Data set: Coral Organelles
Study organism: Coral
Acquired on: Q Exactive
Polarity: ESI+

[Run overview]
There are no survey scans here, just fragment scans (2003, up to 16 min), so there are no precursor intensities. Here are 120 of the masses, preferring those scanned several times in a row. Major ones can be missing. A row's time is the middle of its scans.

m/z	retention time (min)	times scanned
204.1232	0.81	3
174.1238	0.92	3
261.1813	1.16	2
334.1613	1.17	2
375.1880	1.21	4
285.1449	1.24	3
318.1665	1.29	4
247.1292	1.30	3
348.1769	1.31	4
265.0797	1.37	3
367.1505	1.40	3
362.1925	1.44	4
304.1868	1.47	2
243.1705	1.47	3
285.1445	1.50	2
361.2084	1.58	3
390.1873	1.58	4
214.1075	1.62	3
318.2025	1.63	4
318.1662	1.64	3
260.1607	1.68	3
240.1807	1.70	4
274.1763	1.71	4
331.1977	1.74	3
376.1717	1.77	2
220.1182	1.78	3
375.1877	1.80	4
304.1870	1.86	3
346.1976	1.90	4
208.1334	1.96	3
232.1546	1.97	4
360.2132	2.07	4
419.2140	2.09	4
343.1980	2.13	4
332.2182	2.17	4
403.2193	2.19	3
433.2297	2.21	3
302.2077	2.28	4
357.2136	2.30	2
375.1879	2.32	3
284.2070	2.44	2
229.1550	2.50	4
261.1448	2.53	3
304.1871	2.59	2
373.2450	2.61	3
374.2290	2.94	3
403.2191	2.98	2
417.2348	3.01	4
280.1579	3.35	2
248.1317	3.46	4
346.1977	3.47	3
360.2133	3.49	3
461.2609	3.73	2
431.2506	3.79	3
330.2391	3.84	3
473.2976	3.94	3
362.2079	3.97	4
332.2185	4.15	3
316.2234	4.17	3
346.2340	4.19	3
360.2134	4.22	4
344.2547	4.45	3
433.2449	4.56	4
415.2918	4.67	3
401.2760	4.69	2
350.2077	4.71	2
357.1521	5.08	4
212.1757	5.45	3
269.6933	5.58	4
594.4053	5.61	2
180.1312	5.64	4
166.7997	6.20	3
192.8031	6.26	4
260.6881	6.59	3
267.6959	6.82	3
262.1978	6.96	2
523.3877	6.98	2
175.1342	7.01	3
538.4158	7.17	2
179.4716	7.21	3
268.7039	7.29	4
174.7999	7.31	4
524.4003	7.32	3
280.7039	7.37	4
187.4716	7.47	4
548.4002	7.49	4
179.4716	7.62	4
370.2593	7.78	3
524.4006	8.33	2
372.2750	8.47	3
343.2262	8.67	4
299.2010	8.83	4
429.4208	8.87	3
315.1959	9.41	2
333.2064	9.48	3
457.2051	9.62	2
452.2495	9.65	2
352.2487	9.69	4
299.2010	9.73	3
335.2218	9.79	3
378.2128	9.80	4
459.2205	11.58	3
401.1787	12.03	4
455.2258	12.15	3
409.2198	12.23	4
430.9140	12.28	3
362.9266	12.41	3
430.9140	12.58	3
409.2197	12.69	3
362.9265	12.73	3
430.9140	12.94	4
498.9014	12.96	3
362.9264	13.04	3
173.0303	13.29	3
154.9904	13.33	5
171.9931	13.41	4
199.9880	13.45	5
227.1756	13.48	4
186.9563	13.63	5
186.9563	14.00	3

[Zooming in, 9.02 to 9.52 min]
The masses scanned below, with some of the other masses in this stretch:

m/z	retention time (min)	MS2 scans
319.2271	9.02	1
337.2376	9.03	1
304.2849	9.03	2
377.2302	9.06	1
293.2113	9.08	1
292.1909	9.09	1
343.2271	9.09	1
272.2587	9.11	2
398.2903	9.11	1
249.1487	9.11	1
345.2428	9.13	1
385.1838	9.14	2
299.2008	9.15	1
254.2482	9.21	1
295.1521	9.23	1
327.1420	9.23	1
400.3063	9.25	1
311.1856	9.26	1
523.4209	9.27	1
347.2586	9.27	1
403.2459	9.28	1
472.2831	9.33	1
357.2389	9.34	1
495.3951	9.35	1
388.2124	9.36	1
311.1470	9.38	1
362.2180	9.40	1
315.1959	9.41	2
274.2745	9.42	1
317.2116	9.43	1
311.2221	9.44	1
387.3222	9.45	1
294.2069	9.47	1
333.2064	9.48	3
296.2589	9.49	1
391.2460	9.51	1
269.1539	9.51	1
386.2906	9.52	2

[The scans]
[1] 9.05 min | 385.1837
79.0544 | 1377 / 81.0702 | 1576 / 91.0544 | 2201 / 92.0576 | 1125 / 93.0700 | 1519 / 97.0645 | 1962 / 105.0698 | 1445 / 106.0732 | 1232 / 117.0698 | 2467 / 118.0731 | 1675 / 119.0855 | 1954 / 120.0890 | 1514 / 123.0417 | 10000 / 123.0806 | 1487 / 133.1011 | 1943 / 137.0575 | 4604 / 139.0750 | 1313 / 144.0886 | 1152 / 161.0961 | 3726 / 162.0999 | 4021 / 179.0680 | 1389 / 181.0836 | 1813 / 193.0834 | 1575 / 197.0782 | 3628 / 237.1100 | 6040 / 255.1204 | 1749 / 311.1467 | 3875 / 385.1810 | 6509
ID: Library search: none. Formula candidates: C17H30NaO8+, score 0.23. Low-mass fragments fit 133.1011 C10H13+, 123.0806 C8H11O+, 119.0855 C9H11+, 117.0698 C9H9+, 105.0698 C8H9+, 97.0645 C6H9O+, 93.0700 C7H9+, 91.0544 C7H7+, 81.0702 C6H9+, 79.0544 C6H7+. Commonly read as 91.0544 (benzyl or tropylium), though other structures fit.

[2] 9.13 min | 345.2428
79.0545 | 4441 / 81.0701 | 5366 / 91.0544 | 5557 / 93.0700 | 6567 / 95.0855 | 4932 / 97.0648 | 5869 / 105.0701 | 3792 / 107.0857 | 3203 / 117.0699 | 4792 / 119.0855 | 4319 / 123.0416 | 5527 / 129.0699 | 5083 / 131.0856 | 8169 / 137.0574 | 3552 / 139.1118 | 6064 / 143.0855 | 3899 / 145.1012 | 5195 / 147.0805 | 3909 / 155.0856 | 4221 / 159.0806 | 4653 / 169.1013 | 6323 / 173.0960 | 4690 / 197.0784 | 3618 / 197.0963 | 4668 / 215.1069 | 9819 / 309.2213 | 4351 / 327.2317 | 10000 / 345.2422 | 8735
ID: Composition C22H33O3+; not identified further. Estimated probability 1.00.
Peak formulas, by exact mass: 79.0545: C6H7+ | 81.0701: C6H9+ | 91.0544: C7H7+ | 93.0700: C7H9+ | 95.0855: C7H11+ | 97.0648: C6H9O+ | 105.0701: C8H9+ | 107.0857: C8H11+ | 117.0699: C9H9+ | 119.0855: C9H11+ | 129.0699: C10H9+ | 131.0856: C10H11+ | 139.1118: C9H15O+ | 143.0855: C11H11+ | 145.1012: C11H13+ | 147.0805: C10H11O+ | 155.0856: C12H11+ | 159.0806: C11H11O+ | 169.1013: C13H13+ | 173.0960: C12H13O+ | 215.1069: C14H15O2+ | 309.2213: C22H29O+ loss of 2 H2O | 327.2317: C22H31O2+ loss of H2O | 345.2422: precursor

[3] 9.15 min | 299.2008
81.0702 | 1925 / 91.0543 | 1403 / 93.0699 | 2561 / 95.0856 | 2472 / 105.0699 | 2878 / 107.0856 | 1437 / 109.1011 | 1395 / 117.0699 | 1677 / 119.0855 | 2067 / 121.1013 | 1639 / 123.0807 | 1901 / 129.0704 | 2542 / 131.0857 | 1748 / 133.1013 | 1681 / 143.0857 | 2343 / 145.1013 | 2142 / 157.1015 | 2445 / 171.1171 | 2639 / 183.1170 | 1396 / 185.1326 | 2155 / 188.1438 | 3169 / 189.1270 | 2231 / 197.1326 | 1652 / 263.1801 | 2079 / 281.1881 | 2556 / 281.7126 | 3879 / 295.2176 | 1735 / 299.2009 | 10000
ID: Composition C20H27O2+; not identified further. Estimated probability 1.00.
Peak formulas, by exact mass: 81.0702: C6H9+ | 91.0543: C7H7+ | 93.0699: C7H9+ | 95.0856: C7H11+ | 105.0699: C8H9+ | 107.0856: C8H11+ | 109.1011: C8H13+ | 117.0699: C9H9+ | 119.0855: C9H11+ | 121.1013: C9H13+ | 123.0807: C8H11O+ | 129.0704: C10H9+ | 131.0857: C10H11+ | 133.1013: C10H13+ | 143.0857: C11H11+ | 145.1013: C11H13+ | 157.1015: C12H13+ | 171.1171: C13H15+ | 183.1170: C14H15+ | 185.1326: C14H17+ | 189.1270: C13H17O+ | 197.1326: C15H17+ | 263.1801: C20H23+ loss of 2 H2O | 299.2009: precursor
Candidates for C20H26O2 [M+H]+, with the chance of each: Norethindrone, C#CC1(O)CCC2C3CCC4=CC(=O)CCC4C3CCC21C 15% | none of these 85%

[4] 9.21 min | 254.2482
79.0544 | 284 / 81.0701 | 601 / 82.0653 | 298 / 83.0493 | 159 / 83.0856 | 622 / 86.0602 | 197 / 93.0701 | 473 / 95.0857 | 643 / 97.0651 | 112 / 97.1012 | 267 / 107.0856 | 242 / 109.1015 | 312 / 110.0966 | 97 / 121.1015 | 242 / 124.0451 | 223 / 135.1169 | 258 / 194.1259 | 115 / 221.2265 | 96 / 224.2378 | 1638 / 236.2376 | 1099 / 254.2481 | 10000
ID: Composition C16H32NO+; not identified further. Estimated probability 0.99.
Peak formulas, by exact mass: 79.0544: C6H7+ | 81.0701: C6H9+ | 82.0653: C5H8N+ | 83.0493: C5H7O+ | 83.0856: C6H11+ | 86.0602: C4H8NO+ | 93.0701: C7H9+ | 95.0857: C7H11+ | 97.0651: C6H9O+ | 97.1012: C7H13+ | 107.0856: C8H11+ | 109.1015: C8H13+ | 110.0966: C7H12N+ | 121.1015: C9H13+ | 135.1169: C10H15+ | 224.2378: C15H30N+ loss of CH2O | 236.2376: C16H30N+ loss of H2O | 254.2481: precursor

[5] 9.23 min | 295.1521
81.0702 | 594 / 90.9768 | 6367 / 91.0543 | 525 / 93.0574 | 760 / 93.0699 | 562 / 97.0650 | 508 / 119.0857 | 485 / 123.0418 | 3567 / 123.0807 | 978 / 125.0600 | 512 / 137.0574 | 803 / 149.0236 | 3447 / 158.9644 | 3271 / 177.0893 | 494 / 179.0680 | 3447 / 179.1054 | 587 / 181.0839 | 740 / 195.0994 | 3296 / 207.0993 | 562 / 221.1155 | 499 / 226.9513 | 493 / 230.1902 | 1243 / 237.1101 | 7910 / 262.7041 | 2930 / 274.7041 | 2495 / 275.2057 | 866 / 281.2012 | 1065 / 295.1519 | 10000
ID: Ion formula probably C14H24NaO5+.

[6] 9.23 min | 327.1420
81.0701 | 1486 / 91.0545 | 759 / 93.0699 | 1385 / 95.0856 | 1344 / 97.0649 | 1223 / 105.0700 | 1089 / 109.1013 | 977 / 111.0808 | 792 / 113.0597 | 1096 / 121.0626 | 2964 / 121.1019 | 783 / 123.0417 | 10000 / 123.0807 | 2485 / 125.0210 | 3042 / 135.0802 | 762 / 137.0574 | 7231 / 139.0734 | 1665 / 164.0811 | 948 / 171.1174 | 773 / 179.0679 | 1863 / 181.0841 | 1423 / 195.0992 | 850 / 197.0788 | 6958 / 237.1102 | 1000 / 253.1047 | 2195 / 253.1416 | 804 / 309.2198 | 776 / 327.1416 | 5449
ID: Ion formula probably C14H24NaO7+. Estimated probability 0.62.
Peak formulas, by exact mass: 81.0701: C6H9+ | 91.0545: C7H7+ | 93.0699: C7H9+ | 95.0856: C7H11+ | 97.0649: C6H9O+ | 105.0700: C8H9+ | 109.1013: C8H13+ | 111.0808: C7H11O+ | 113.0597: C6H9O2+ | 121.0626: C6H10NaO+ | 121.1019: C9H13+ | 123.0417: C5H8NaO2+ | 123.0807: C8H11O+ | 125.0210: C4H6NaO3+ | 135.0802: C9H11O+ | 137.0574: C6H10NaO2+ | 139.0734: C6H12NaO2+ | 171.1174: C13H15+ | 179.0679: C8H12NaO3+ | 181.0841: C8H14NaO3+ | 195.0992: C9H16NaO3+ | 197.0788: C8H14NaO4+ | 237.1102: C11H18NaO4+ loss of C3H6O3 | 253.1047: C11H18NaO5+ loss of C3H6O2 | 253.1416: C12H22NaO4+ loss of C2H2O3 | 327.1416: precursor

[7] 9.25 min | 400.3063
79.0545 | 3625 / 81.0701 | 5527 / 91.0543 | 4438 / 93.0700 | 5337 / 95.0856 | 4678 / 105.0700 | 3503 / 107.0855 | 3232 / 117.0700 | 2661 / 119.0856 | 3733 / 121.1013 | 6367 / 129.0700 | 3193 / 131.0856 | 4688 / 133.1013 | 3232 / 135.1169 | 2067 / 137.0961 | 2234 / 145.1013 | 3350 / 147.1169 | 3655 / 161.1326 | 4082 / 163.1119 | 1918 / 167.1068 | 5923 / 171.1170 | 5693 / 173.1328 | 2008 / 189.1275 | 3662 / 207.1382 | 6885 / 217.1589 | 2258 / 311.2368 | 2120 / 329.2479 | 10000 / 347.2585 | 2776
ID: Composition C22H42NO5+; not identified further. Estimated probability 0.99.
Peak formulas, by exact mass: 79.0545: C6H7+ | 81.0701: C6H9+ | 91.0543: C7H7+ | 93.0700: C7H9+ | 95.0856: C7H11+ | 105.0700: C8H9+ | 107.0855: C8H11+ | 117.0700: C9H9+ | 119.0856: C9H11+ | 121.1013: C9H13+ | 129.0700: C10H9+ | 131.0856: C10H11+ | 133.1013: C10H13+ | 135.1169: C10H15+ | 137.0961: C9H13O+ | 145.1013: C11H13+ | 147.1169: C11H15+ | 161.1326: C12H17+ | 163.1119: C11H15O+ | 167.1068: C10H15O2+ | 171.1170: C13H15+ | 173.1328: C13H17+ | 189.1275: C13H17O+ | 207.1382: C13H19O2+ | 217.1589: C15H21O+ | 311.2368: C22H31O+ | 329.2479: C22H33O2+ | 347.2585: C22H35O3+ loss of 2 H2O + NH3

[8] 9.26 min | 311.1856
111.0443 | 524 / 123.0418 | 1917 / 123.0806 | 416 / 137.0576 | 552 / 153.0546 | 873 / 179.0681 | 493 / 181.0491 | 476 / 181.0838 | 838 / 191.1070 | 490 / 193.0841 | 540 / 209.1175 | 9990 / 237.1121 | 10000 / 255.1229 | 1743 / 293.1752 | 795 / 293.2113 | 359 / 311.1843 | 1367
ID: Ion formula probably C17H27O5+. Estimated probability 0.83.
Peak formulas, by exact mass: 111.0443: C6H7O2+ | 123.0806: C8H11O+ | 153.0546: C8H9O3+ | 181.0491: C9H9O4+ | 191.1070: C12H15O2+ | 209.1175: C12H17O3+ | 237.1121: C13H17O4+ loss of C4H10O | 255.1229: C13H19O5+ loss of C4H8 | 293.1752: C17H25O4+ loss of H2O | 311.1843: precursor

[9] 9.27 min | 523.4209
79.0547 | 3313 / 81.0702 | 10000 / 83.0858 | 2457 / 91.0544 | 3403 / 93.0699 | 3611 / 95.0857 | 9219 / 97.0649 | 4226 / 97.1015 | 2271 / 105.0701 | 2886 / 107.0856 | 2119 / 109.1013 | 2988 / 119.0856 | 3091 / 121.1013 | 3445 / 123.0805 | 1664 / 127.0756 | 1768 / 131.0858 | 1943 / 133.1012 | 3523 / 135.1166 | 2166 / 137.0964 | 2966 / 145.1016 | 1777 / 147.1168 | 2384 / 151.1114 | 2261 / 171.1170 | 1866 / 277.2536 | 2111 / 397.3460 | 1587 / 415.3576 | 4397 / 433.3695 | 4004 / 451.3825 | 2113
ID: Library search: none. Formula candidates: C28H59O8+, score 0.75. The first would be C28H58O8 as [M+H]+. Assuming C28H59O8+: assigned product ions: 277.2536 C19H33O+, 171.1170 C13H15+, 151.1114 C10H15O+, 147.1168 C11H15+, 145.1016 C11H13+, 137.0964 C9H13O+, 135.1166 C10H15+, 133.1012 C10H13+, 131.0858 C10H11+, 127.0756 C7H11O2+, 123.0805 C8H11O+, 121.1013 C9H13+, 119.0856 C9H11+, 109.1013 C8H13+, 107.0856 C8H11+, 105.0701 C8H9+, 97.1015 C7H13+, 97.0649 C6H9O+, 95.0857 C7H11+, 93.0699 C7H9+, 91.0544 C7H7+, 83.0858 C6H11+, 81.0702 C6H9+, 79.0547 C6H7+.

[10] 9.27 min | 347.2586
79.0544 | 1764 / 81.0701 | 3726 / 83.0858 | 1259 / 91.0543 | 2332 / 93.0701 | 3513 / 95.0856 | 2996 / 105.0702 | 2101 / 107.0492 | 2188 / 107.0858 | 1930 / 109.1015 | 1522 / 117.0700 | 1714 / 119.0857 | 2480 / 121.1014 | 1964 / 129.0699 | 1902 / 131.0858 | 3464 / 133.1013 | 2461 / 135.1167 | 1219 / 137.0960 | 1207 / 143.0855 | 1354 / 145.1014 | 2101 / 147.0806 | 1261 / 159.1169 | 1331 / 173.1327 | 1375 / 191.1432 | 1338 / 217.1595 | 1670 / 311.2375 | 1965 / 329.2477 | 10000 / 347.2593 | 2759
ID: Composition C22H35O3+; not identified further. Estimated probability 1.00.
Peak formulas, by exact mass: 79.0544: C6H7+ | 81.0701: C6H9+ | 83.0858: C6H11+ | 91.0543: C7H7+ | 93.0701: C7H9+ | 95.0856: C7H11+ | 105.0702: C8H9+ | 107.0492: C7H7O+ | 107.0858: C8H11+ | 109.1015: C8H13+ | 117.0700: C9H9+ | 119.0857: C9H11+ | 121.1014: C9H13+ | 129.0699: C10H9+ | 131.0858: C10H11+ | 133.1013: C10H13+ | 135.1167: C10H15+ | 137.0960: C9H13O+ | 143.0855: C11H11+ | 145.1014: C11H13+ | 147.0806: C10H11O+ | 159.1169: C12H15+ | 173.1327: C13H17+ | 191.1432: C13H19O+ | 217.1595: C15H21O+ | 311.2375: C22H31O+ loss of 2 H2O | 329.2477: C22H33O2+ loss of H2O | 347.2593: precursor

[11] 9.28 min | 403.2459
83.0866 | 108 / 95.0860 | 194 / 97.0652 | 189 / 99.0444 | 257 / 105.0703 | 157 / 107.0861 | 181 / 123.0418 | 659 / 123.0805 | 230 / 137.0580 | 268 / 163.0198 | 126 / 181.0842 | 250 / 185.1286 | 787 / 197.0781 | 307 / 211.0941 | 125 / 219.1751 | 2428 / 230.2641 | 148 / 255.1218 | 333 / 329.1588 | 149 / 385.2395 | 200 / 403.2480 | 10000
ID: Likely formula C22H36O5 ([M+Na]+, ion C22H36NaO5+). Estimated probability 0.94.
Peak formulas, by exact mass: 83.0866: C6H11+ | 95.0860: C7H11+ | 97.0652: C6H9O+ | 99.0444: C5H7O2+ | 105.0703: C8H9+ | 107.0861: C8H11+ | 123.0418: C5H8NaO2+ | 123.0805: C8H11O+ | 137.0580: C6H10NaO2+ | 181.0842: C8H14NaO3+ | 197.0781: C8H14NaO4+ | 211.0941: C9H16NaO4+ | 219.1751: C15H23O+ | 403.2480: precursor
Candidates for C22H36O5 [M+Na]+, with the chance of each: Limaprost, CCCCC(C)CC(O)C=CC1C(O)CC(=O)C1CCCCC=CC(=O)O 48% | none of these 52%

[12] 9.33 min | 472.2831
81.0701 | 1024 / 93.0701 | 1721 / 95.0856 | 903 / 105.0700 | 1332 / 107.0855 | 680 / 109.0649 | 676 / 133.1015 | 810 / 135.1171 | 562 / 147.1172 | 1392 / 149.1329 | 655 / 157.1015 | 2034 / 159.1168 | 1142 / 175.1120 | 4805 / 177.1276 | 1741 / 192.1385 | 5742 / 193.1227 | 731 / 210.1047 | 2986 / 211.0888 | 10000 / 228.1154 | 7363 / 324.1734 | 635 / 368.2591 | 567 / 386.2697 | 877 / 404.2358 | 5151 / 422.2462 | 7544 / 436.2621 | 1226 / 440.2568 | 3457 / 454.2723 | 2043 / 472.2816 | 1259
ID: Formula only (level 4): C24H42NO6P, [M+H]+.
Peak formulas, by exact mass: 81.0701: C6H9+ | 93.0701: C7H9+ | 95.0856: C7H11+ | 105.0700: C8H9+ | 107.0855: C8H11+ | 109.0649: C7H9O+ | 133.1015: C10H13+ | 135.1171: C10H15+ | 147.1172: C11H15+ | 149.1329: C11H17+ | 157.1015: C12H13+ | 159.1168: C12H15+ | 175.1120: C12H15O+ | 177.1276: C12H17O+ | 192.1385: C12H18NO+ | 193.1227: C12H17O2+ | 324.1734: C17H27NO3P+ | 368.2591: C24H34NO2+ | 386.2697: C24H36NO3+ | 404.2358: C23H35NO3P+ | 422.2462: C23H37NO4P+ | 436.2621: C24H39NO4P+ loss of 2 H2O | 440.2568: C23H39NO5P+ loss of CH4O | 454.2723: C24H41NO5P+ loss of H2O | 472.2816: precursor

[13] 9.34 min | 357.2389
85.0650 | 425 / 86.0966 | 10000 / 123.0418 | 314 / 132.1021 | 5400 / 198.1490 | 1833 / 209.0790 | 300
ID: Likely formula C18H32N2O5 ([M+H]+, ion C18H33N2O5+). Estimated probability 0.98.
Peak formulas, by exact mass: 85.0650: C5H9O+ | 86.0966: C5H12N+ | 132.1021: C6H14NO2+ | 198.1490: C11H20NO2+

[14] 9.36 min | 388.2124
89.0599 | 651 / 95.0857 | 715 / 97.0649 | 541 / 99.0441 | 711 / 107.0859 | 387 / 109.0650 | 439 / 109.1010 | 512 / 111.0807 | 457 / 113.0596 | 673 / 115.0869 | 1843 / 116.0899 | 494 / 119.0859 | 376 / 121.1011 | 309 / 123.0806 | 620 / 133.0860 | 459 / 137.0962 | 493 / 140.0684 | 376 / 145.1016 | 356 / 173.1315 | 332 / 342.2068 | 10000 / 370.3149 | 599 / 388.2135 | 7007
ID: Likely formula C22H29NO5 ([M+H]+, ion C22H30NO5+). Estimated probability 0.77.
Peak formulas, by exact mass: 95.0857: C7H11+ | 97.0649: C6H9O+ | 99.0441: C5H7O2+ | 109.0650: C7H9O+ | 109.1010: C8H13+ | 111.0807: C7H11O+ | 113.0596: C6H9O2+ | 123.0806: C8H11O+ | 137.0962: C9H13O+ | 342.2068: C21H28NO3+ loss of CH2O2 | 388.2135: precursor
Candidates for C22H29NO5 [M+H]+, with the chance of each: CC(C(=O)O)c1c(C2(C)CCCC(C)(C)C2)ccc2c1C(=O)N(CC(=O)O)C2 7% | CC(C(=O)O)c1c(C2(C)CCCC(C)(C)C2)ccc2c1CN(CC(=O)O)C2=O 3% | none of these 90%

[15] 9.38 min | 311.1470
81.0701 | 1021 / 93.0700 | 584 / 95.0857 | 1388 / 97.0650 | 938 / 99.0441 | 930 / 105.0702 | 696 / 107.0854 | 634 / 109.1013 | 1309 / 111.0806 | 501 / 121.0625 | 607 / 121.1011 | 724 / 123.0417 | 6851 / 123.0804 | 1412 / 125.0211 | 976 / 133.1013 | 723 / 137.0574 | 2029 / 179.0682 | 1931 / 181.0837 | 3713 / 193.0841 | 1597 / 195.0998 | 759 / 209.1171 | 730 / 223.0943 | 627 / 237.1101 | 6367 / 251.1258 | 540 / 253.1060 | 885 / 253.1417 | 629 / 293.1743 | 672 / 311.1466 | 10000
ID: Likely formula C14H24O6 ([M+Na]+, ion C14H24NaO6+). Estimated probability 0.84.
Peak formulas, by exact mass: 81.0701: C6H9+ | 93.0700: C7H9+ | 95.0857: C7H11+ | 97.0650: C6H9O+ | 99.0441: C5H7O2+ | 105.0702: C8H9+ | 107.0854: C8H11+ | 109.1013: C8H13+ | 111.0806: C7H11O+ | 121.0625: C6H10NaO+ | 121.1011: C9H13+ | 123.0417: C5H8NaO2+ | 123.0804: C8H11O+ | 125.0211: C4H6NaO3+ | 133.1013: C10H13+ | 137.0574: C6H10NaO2+ | 179.0682: C8H12NaO3+ | 181.0837: C8H14NaO3+ | 193.0841: C9H14NaO3+ | 195.0998: C9H16NaO3+ | 209.1171: C12H17O3+ | 223.0943: C10H16NaO4+ loss of C4H8O2 | 237.1101: C11H18NaO4+ loss of C3H6O2 | 251.1258: C12H20NaO4+ loss of C2H4O2 | 253.1417: C12H22NaO4+ loss of C2H2O2 | 311.1466: precursor

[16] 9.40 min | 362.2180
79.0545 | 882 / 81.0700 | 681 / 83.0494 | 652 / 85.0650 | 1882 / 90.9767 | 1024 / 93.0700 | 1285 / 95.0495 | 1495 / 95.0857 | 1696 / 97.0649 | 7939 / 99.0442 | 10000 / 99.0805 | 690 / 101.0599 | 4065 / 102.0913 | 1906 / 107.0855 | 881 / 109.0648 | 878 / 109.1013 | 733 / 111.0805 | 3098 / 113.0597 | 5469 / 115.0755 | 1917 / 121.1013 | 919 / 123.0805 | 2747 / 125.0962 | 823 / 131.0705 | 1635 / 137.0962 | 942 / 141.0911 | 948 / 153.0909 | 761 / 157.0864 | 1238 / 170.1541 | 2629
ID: Composition C17H32NO7+; not identified further. Estimated probability 0.98.
Peak formulas, by exact mass: 79.0545: C6H7+ | 81.0700: C6H9+ | 83.0494: C5H7O+ | 85.0650: C5H9O+ | 93.0700: C7H9+ | 95.0495: C6H7O+ | 95.0857: C7H11+ | 97.0649: C6H9O+ | 99.0442: C5H7O2+ | 99.0805: C6H11O+ | 101.0599: C5H9O2+ | 107.0855: C8H11+ | 109.0648: C7H9O+ | 109.1013: C8H13+ | 111.0805: C7H11O+ | 113.0597: C6H9O2+ | 115.0755: C6H11O2+ | 121.1013: C9H13+ | 123.0805: C8H11O+ | 125.0962: C8H13O+ | 131.0705: C6H11O3+ | 137.0962: C9H13O+ | 141.0911: C8H13O2+ | 153.0909: C9H13O2+ | 157.0864: C8H13O3+ | 170.1541: C10H20NO+

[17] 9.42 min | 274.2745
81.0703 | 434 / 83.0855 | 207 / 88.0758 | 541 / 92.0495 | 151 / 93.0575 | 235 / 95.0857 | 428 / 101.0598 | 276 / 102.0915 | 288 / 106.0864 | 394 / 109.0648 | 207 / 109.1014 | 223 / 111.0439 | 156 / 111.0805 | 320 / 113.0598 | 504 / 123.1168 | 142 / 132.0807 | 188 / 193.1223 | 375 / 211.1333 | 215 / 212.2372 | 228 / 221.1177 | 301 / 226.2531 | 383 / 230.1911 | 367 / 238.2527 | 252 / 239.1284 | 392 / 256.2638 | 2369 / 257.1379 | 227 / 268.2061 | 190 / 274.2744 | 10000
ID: Composition C16H36NO2+; not identified further. Estimated probability 1.00.
Peak formulas, by exact mass: 81.0703: C6H9+ | 83.0855: C6H11+ | 88.0758: C4H10NO+ | 95.0857: C7H11+ | 101.0598: C5H9O2+ | 102.0915: C5H12NO+ | 106.0864: C4H12NO2+ | 109.1014: C8H13+ | 111.0805: C7H11O+ | 123.1168: C9H15+ | 212.2372: C14H30N+ loss of C2H6O2 | 226.2531: C15H32N+ loss of CH4O2 | 238.2527: C16H32N+ loss of 2 H2O | 256.2638: C16H34NO+ loss of H2O | 274.2744: precursor
Candidates for C16H32O2 [M+NH4]+, with the chance of each: Palmitic acid, CCCCCCCCCCCCCCCC(=O)O 17% | none of these 83%

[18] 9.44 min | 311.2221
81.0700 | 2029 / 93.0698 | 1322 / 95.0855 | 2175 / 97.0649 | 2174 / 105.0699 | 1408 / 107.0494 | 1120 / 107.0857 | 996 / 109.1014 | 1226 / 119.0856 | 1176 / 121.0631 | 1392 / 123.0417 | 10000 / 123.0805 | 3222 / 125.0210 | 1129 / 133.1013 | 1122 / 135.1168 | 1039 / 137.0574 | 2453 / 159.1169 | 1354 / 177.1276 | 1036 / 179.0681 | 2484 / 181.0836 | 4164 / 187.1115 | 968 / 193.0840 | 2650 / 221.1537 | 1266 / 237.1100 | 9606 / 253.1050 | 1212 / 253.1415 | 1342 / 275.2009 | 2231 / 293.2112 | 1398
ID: Ion formula probably C18H31O4+. This spectrum alone may not be enough to confirm it. Much of the strong signal is not assigned to this ion.

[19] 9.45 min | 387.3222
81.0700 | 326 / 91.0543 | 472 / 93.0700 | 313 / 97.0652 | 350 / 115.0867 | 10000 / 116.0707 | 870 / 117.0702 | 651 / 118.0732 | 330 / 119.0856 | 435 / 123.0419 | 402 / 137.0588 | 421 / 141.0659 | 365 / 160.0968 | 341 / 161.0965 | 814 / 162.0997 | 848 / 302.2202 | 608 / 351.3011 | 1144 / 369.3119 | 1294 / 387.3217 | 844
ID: Tentatively 3-hydroxyhexadecanoyl ornithine, CCCCCCCCCCCCCC(O)CC(=O)NC(CCCN)C(=O)O or a related isomer (C21H42N2O4, [M+H]+). Estimated probability 0.56.
Peak formulas, by exact mass: 91.0543: C7H7+ | 115.0867: C5H11N2O+ | 116.0707: C5H10NO2+ | 117.0702: C9H9+ | 119.0856: C9H11+ | 161.0965: C11H13O+ | 351.3011: C21H39N2O2+ loss of 2 H2O | 369.3119: C21H41N2O3+ loss of H2O | 387.3217: precursor

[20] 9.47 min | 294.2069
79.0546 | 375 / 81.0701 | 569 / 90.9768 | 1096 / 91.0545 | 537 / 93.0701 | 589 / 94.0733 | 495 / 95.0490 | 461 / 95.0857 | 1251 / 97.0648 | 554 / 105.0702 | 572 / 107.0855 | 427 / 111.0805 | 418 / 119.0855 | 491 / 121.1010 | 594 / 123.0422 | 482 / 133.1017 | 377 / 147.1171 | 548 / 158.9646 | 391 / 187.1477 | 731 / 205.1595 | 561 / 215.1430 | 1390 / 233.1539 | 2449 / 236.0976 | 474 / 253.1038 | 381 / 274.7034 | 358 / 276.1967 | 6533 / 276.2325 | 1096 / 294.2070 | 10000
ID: Composition C17H28NO3+; not identified further. Estimated probability 0.96.
Peak formulas, by exact mass: 79.0546: C6H7+ | 81.0701: C6H9+ | 91.0545: C7H7+ | 93.0701: C7H9+ | 95.0490: C6H7O+ | 95.0857: C7H11+ | 97.0648: C6H9O+ | 105.0702: C8H9+ | 107.0855: C8H11+ | 111.0805: C7H11O+ | 119.0855: C9H11+ | 121.1010: C9H13+ | 133.1017: C10H13+ | 147.1171: C11H15+ | 187.1477: C14H19+ | 205.1595: C14H21O+ loss of C3H7NO2 | 215.1430: C15H19O+ | 233.1539: C15H21O2+ loss of C2H7NO | 276.1967: C17H26NO2+ loss of H2O | 294.2070: precursor

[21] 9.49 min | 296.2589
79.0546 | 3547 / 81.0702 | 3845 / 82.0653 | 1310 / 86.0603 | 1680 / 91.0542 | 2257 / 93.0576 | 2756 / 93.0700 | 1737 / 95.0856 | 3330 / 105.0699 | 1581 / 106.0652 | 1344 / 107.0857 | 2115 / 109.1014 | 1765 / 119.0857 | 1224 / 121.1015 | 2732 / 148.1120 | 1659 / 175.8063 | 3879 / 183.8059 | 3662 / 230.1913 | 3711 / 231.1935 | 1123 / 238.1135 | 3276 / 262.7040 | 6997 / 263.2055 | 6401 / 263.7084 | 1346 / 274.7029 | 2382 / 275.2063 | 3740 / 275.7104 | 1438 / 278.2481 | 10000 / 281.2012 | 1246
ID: Composition C18H34NO2+; not identified further. Estimated probability 0.98.
Peak formulas, by exact mass: 79.0546: C6H7+ | 81.0702: C6H9+ | 91.0542: C7H7+ | 93.0700: C7H9+ | 95.0856: C7H11+ | 105.0699: C8H9+ | 107.0857: C8H11+ | 109.1014: C8H13+ | 119.0857: C9H11+ | 121.1015: C9H13+ | 230.1913: C16H24N+ | 278.2481: C18H32NO+ loss of H2O

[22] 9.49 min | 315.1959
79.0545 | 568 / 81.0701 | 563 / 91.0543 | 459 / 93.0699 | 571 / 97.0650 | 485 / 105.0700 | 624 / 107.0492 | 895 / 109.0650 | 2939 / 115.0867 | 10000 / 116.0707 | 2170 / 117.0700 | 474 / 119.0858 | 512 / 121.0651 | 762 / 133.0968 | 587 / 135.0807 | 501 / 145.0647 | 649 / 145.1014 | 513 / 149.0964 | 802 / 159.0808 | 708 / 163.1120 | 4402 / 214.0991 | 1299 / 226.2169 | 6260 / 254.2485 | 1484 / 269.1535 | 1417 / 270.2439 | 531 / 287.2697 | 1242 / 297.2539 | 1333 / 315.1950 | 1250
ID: Likely formula C20H26O3 ([M+H]+, ion C20H27O3+). Much of the strong signal is not assigned to this ion.

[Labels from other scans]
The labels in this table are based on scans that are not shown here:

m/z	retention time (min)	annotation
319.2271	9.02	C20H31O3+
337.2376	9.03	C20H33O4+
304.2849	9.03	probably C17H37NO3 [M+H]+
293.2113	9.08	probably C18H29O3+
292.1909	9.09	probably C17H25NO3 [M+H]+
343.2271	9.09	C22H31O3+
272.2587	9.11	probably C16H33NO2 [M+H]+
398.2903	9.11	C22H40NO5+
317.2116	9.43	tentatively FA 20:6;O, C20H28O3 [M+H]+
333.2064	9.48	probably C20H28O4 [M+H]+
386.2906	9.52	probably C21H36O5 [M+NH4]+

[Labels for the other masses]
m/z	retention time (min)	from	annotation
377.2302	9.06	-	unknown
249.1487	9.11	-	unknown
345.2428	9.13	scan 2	C22H33O3+
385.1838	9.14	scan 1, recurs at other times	unknown (perhaps background, or a peak's tail)
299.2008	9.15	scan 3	C20H27O2+
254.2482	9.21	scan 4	C16H32NO+
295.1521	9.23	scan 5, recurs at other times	tentatively C14H24NaO5+ (perhaps background, or a peak's tail)
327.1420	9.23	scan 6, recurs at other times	tentatively C14H24NaO7+ (perhaps background, or a peak's tail)
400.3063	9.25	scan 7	C22H42NO5+
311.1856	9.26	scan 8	tentatively C17H27O5+
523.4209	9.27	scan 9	unknown
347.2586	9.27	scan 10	C22H35O3+
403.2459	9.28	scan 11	probably C22H36O5 [M+Na]+
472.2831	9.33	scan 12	probably C24H42NO6P [M+H]+
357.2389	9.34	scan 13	probably C18H32N2O5 [M+H]+
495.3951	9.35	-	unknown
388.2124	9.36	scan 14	probably C22H29NO5 [M+H]+
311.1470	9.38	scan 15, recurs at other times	probably C14H24O6 [M+Na]+ (perhaps background, or a peak's tail)
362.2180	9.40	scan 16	C17H32NO7+
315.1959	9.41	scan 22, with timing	probably [M+H-H2O]+ of the molecule that gives 333.2064 (C20H28O4)
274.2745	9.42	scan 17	C16H36NO2+
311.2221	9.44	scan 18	tentatively C18H31O4+ (the spectrum may be mixed)
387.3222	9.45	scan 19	tentatively 3-hydroxyhexadecanoyl ornithine or an isomer, C21H42N2O4 [M+H]+
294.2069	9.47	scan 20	C17H28NO3+
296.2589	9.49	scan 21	C18H34NO2+
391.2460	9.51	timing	probably [M+Na]+ of the molecule that gives 386.2906 (C21H36O5)
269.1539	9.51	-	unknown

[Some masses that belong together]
- At 9.48 min, 2 masses probably come from one molecule, C20H28O4: 333.2064 [M+H]+ and 315.1959 [M+H-H2O]+.
- At 9.52 min, 2 masses probably come from one molecule, C21H36O5: 386.2906 [M+NH4]+ and 391.2460 [M+Na]+.